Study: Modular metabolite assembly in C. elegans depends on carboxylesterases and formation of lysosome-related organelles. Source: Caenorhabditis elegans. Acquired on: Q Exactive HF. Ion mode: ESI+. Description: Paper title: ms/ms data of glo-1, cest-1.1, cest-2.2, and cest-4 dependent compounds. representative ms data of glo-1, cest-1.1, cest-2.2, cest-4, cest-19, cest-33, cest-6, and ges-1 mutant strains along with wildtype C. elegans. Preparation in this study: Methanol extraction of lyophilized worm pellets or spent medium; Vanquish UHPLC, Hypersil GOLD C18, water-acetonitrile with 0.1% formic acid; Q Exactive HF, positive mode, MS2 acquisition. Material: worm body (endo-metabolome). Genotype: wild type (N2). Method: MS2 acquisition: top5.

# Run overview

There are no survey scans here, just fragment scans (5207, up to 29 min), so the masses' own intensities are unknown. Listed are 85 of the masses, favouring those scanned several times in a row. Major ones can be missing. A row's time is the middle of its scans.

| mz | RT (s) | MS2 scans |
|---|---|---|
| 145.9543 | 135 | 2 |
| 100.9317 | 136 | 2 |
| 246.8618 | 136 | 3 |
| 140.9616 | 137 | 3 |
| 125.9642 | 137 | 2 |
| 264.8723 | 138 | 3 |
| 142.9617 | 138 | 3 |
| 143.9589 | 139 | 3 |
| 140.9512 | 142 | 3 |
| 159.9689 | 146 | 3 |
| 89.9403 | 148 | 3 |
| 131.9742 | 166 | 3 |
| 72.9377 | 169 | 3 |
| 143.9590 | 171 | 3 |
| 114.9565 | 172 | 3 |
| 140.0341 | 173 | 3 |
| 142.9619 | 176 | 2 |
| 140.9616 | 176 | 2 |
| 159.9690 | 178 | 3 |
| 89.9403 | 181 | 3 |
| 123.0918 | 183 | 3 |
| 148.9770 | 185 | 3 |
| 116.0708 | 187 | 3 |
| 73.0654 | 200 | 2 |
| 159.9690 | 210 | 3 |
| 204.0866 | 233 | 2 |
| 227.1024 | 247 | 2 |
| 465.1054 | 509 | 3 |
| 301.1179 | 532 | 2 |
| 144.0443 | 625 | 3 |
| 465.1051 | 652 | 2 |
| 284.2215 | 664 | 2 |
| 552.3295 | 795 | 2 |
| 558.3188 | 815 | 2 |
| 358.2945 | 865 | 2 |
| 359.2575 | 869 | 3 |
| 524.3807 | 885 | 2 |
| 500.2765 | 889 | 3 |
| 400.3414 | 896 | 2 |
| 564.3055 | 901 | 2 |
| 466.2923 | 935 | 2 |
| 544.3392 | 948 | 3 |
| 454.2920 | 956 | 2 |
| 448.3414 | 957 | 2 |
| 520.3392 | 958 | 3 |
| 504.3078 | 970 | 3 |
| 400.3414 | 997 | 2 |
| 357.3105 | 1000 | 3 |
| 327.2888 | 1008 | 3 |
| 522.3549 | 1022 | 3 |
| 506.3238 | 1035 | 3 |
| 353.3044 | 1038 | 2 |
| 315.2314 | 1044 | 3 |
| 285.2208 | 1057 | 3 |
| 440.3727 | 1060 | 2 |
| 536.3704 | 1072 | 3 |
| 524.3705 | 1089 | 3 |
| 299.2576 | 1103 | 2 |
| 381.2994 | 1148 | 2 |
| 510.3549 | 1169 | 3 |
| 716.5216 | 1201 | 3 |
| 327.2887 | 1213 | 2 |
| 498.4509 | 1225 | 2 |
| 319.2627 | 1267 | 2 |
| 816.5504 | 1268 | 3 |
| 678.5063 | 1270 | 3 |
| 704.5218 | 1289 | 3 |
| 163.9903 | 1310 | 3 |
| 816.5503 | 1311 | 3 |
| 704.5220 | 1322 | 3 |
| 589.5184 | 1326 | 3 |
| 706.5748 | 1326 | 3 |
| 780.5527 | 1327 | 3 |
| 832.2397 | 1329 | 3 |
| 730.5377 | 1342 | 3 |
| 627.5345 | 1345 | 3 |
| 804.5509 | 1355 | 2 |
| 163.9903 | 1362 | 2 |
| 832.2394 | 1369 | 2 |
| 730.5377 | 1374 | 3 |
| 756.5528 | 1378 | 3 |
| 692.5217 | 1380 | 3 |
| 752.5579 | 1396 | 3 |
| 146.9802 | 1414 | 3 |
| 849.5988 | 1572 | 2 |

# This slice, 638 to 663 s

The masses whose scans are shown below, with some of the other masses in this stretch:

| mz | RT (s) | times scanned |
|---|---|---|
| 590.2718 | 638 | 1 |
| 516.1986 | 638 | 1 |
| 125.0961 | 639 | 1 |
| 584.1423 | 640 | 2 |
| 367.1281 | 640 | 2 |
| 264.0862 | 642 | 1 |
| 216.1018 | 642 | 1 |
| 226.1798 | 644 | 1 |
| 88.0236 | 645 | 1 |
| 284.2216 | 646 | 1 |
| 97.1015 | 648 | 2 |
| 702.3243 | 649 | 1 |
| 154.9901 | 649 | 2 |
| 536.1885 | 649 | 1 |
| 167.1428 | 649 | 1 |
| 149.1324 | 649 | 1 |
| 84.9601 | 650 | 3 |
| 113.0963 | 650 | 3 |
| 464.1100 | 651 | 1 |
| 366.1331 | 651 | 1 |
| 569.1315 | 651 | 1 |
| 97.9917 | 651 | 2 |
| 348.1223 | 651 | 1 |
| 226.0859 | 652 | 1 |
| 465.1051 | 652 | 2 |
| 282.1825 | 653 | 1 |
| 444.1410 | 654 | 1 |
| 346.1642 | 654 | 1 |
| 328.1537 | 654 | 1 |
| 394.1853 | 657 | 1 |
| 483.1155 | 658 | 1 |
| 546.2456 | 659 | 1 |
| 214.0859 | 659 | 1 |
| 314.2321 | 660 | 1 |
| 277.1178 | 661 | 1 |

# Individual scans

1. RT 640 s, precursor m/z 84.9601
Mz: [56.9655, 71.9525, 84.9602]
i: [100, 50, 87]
Likely inorganic or metal-containing ion. Confidence 0.80.

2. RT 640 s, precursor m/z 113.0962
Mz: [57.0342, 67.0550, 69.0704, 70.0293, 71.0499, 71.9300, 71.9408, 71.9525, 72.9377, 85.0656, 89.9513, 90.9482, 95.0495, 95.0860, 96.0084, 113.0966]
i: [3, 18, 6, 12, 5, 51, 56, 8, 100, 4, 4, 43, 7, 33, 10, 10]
Ion formula probably C7H13O+. Some main peaks are unassigned, so the spectrum may be mixed.

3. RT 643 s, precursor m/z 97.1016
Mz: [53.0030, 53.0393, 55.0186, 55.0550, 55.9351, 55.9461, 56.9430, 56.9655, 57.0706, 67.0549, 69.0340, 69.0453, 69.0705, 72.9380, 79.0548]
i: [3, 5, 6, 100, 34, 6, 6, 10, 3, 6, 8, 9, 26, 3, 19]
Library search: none. No confident formula. Neutral losses: C2H4 to 69.0705, C3H6 to 55.0550. Small ions: 69.0705 C5H9+, 67.0549 C5H7+.

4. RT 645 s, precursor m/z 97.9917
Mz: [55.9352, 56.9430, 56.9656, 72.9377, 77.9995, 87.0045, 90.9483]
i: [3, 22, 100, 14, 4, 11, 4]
Likely inorganic or metal-containing ion. Confidence 0.80.

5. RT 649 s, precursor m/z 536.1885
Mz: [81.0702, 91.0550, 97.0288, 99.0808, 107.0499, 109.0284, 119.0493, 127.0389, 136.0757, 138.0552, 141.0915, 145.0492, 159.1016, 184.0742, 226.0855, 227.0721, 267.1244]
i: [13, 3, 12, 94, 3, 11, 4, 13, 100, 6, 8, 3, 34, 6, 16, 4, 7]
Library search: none. No confident formula. Small ions: 141.0915 C8H13O2+, 138.0552 C7H8NO2+, 136.0757 C8H10NO+, 109.0284 C6H5O2+, 99.0808 C6H11O+, 97.0288 C5H5O2+, 81.0702 C6H9+.

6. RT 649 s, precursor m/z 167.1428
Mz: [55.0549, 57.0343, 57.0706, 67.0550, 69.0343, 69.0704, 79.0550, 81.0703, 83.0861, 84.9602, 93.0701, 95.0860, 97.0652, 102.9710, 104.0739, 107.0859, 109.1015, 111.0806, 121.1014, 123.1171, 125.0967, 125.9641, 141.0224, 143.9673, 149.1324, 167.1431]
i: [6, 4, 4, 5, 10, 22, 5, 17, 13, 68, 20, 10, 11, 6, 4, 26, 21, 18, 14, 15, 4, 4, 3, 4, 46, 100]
Ion formula C11H19O+; adduct and structure open. Confidence 1.00.
Fragment ions:
167.1431 = C11H19O+ precursor
149.1324 = C11H17+ (loss of H2O)
125.0967 = C8H13O+ (loss of C3H6)
123.1171 = C9H15+ (loss of C2H4O)
121.1014 = C9H13+ (loss of C2H6O)
111.0806 = C7H11O+ (loss of C4H8)
109.1015 = C8H13+ (loss of C3H6O)
107.0859 = C8H11+ (loss of C3H8O)
97.0652 = C6H9O+ (loss of C5H10)
95.0860 = C7H11+ (loss of C4H8O)
93.0701 = C7H9+ (loss of C4H10O)
83.0861 = C6H11+ (loss of C5H8O)
81.0703 = C6H9+ (loss of C5H10O)
79.0550 = C6H7+ (loss of C5H12O)
69.0704 = C5H9+ (loss of C6H10O)
69.0343 = C4H5O+ (loss of C7H14)
67.0550 = C5H7+
57.0706 = C4H9+
57.0343 = C3H5O+
55.0549 = C4H7+

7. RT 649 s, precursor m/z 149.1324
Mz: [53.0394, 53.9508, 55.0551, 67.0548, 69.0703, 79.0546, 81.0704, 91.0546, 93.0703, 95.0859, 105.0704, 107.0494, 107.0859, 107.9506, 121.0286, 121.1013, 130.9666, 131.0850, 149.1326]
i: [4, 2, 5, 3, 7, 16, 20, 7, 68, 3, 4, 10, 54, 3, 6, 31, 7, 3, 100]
Ion formula C11H17+; adduct and structure open. Confidence 1.00.
Fragment ions:
149.1326 = C11H17+ precursor
121.1013 = C9H13+ (loss of C2H4)
107.0859 = C8H11+ (loss of C3H6)
105.0704 = C8H9+ (loss of C3H8)
95.0859 = C7H11+ (loss of C4H6)
93.0703 = C7H9+ (loss of C4H8)
91.0546 = C7H7+ (loss of C4H10)
81.0704 = C6H9+ (loss of C5H8)
79.0546 = C6H7+ (loss of C5H10)
69.0703 = C5H9+ (loss of C6H8)
67.0548 = C5H7+ (loss of C6H10)
55.0551 = C4H7+ (loss of C7H10)
53.0394 = C4H5+ (loss of C7H12)

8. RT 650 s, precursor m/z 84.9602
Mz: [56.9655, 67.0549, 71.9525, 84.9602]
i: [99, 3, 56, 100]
Likely inorganic or metal-containing ion. Confidence 0.80.

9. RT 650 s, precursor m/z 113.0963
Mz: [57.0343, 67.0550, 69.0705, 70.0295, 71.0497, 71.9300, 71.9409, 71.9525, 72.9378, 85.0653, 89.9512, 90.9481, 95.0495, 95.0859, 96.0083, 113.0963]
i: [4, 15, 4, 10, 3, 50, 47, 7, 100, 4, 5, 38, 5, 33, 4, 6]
Ion formula probably C7H13O+. Some main peaks are unassigned, so the spectrum may be mixed.

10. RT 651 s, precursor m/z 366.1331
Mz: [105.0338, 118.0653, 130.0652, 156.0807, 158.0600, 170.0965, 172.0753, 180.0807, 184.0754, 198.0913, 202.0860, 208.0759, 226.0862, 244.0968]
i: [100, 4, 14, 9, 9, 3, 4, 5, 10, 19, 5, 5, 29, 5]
Likely formula C21H19NO5 ([M+H]+, ion C21H20NO5+). Confidence 0.77.
Fragment ions:
244.0968 = C14H14NO3+
226.0862 = C14H12NO2+
208.0759 = C14H10NO+
202.0860 = C12H12NO2+
198.0913 = C13H12NO+
184.0754 = C12H10NO+
180.0807 = C13H10N+
158.0600 = C10H8NO+
156.0807 = C11H10N+
130.0652 = C9H8N+
118.0653 = C8H8N+
105.0338 = C7H5O+

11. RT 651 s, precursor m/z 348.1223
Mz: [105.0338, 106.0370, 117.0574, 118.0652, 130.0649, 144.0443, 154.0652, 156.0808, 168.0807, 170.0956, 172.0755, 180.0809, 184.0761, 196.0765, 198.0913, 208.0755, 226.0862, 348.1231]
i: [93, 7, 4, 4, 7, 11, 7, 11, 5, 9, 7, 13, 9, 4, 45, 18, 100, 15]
Elutes with scan 10, and the two masses fit one molecule, C21H19NO5, as [M+H]+ there and [M+H-H2O]+ here. That would make the ion C21H18NO4+.
Fragment ions:
348.1231 = C21H18NO4+ precursor
226.0862 = C14H12NO2+
208.0755 = C14H10NO+
198.0913 = C13H12NO+
196.0765 = C13H10NO+
184.0761 = C12H10NO+
180.0809 = C13H10N+
172.0755 = C11H10NO+
168.0807 = C12H10N+
156.0808 = C11H10N+
154.0652 = C11H8N+
144.0443 = C9H6NO+
130.0649 = C9H8N+
105.0338 = C7H5O+

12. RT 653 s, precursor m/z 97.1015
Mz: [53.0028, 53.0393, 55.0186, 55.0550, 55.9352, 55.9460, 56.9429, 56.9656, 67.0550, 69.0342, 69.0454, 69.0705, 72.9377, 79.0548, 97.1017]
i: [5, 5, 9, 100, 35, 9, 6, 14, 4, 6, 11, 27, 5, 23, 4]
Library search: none. No confident formula. Neutral losses: C2H4 to 69.0705, C3H6 to 55.0550. Small ions: 69.0705 C5H9+.

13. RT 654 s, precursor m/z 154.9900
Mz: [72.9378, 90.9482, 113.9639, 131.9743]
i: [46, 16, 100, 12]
Likely inorganic or metal-containing ion. Confidence 0.80.

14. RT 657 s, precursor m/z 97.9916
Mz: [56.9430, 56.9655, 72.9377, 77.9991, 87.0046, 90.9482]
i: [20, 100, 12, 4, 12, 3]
Likely inorganic or metal-containing ion. Confidence 0.80.

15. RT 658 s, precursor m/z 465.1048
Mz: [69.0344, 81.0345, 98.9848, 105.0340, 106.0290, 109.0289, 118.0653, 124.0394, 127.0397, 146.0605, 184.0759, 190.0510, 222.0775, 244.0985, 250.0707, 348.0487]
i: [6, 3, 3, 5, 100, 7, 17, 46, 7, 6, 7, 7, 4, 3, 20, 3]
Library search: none. No confident formula. Small ions: 127.0397 C6H7O3+, 124.0394 C6H6NO2+, 118.0653 C8H8N+, 109.0289 C6H5O2+.

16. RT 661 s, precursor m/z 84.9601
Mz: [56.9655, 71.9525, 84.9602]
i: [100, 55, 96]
Likely inorganic or metal-containing ion. Confidence 0.80.

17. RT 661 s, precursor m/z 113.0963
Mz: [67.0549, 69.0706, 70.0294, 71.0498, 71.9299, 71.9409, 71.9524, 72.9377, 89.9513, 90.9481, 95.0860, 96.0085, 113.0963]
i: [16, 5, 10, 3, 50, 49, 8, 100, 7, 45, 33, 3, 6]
Ion formula probably C7H13O+. Some main peaks are unassigned, so the spectrum may be mixed.

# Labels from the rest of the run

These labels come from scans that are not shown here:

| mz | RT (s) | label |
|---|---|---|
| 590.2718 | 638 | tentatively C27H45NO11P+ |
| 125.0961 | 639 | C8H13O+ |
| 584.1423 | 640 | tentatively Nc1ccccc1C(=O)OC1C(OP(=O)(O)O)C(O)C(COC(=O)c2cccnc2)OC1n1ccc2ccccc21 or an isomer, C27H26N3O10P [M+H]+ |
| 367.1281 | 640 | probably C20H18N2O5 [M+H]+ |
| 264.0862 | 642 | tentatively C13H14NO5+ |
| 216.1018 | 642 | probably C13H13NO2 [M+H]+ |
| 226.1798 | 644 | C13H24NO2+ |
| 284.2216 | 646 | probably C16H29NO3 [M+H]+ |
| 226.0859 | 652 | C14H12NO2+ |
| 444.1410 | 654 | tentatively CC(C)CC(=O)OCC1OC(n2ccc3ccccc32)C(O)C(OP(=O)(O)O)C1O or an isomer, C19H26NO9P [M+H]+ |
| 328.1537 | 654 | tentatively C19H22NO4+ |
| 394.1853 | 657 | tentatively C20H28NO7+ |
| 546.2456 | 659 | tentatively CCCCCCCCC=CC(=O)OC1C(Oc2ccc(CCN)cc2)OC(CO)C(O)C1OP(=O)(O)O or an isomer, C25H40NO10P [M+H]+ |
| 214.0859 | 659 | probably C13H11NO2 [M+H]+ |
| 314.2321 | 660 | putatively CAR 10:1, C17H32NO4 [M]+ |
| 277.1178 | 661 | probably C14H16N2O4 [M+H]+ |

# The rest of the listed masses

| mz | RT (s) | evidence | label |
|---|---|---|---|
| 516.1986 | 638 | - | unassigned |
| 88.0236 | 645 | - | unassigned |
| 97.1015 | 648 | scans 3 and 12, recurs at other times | unassigned (perhaps background, or a peak's tail) |
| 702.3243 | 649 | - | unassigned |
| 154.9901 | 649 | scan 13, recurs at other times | probably an inorganic or metal-containing ion (perhaps background, or a peak's tail) |
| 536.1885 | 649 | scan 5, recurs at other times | unassigned (perhaps background, or a peak's tail) |
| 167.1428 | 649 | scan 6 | C11H19O+ |
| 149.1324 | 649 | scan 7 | C11H17+ |
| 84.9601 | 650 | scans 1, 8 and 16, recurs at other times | probably an inorganic or metal-containing ion (perhaps background, or a peak's tail) |
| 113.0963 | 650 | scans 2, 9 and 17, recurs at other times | tentatively C7H13O+ (the spectrum may be mixed) (perhaps background, or a peak's tail) |
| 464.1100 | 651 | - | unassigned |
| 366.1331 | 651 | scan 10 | probably C21H19NO5 [M+H]+ |
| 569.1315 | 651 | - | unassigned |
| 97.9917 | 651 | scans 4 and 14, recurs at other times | probably an inorganic or metal-containing ion (perhaps background, or a peak's tail) |
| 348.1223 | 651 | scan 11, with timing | probably [M+H-H2O]+ of the molecule that gives 366.1331 (C21H19NO5) |
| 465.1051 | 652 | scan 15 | unassigned |
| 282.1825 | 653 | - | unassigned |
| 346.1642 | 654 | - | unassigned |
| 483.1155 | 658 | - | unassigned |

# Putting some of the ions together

- At 651 s, 2 masses probably come from one molecule, C21H19NO5: 366.1331 [M+H]+ and 348.1223 [M+H-H2O]+.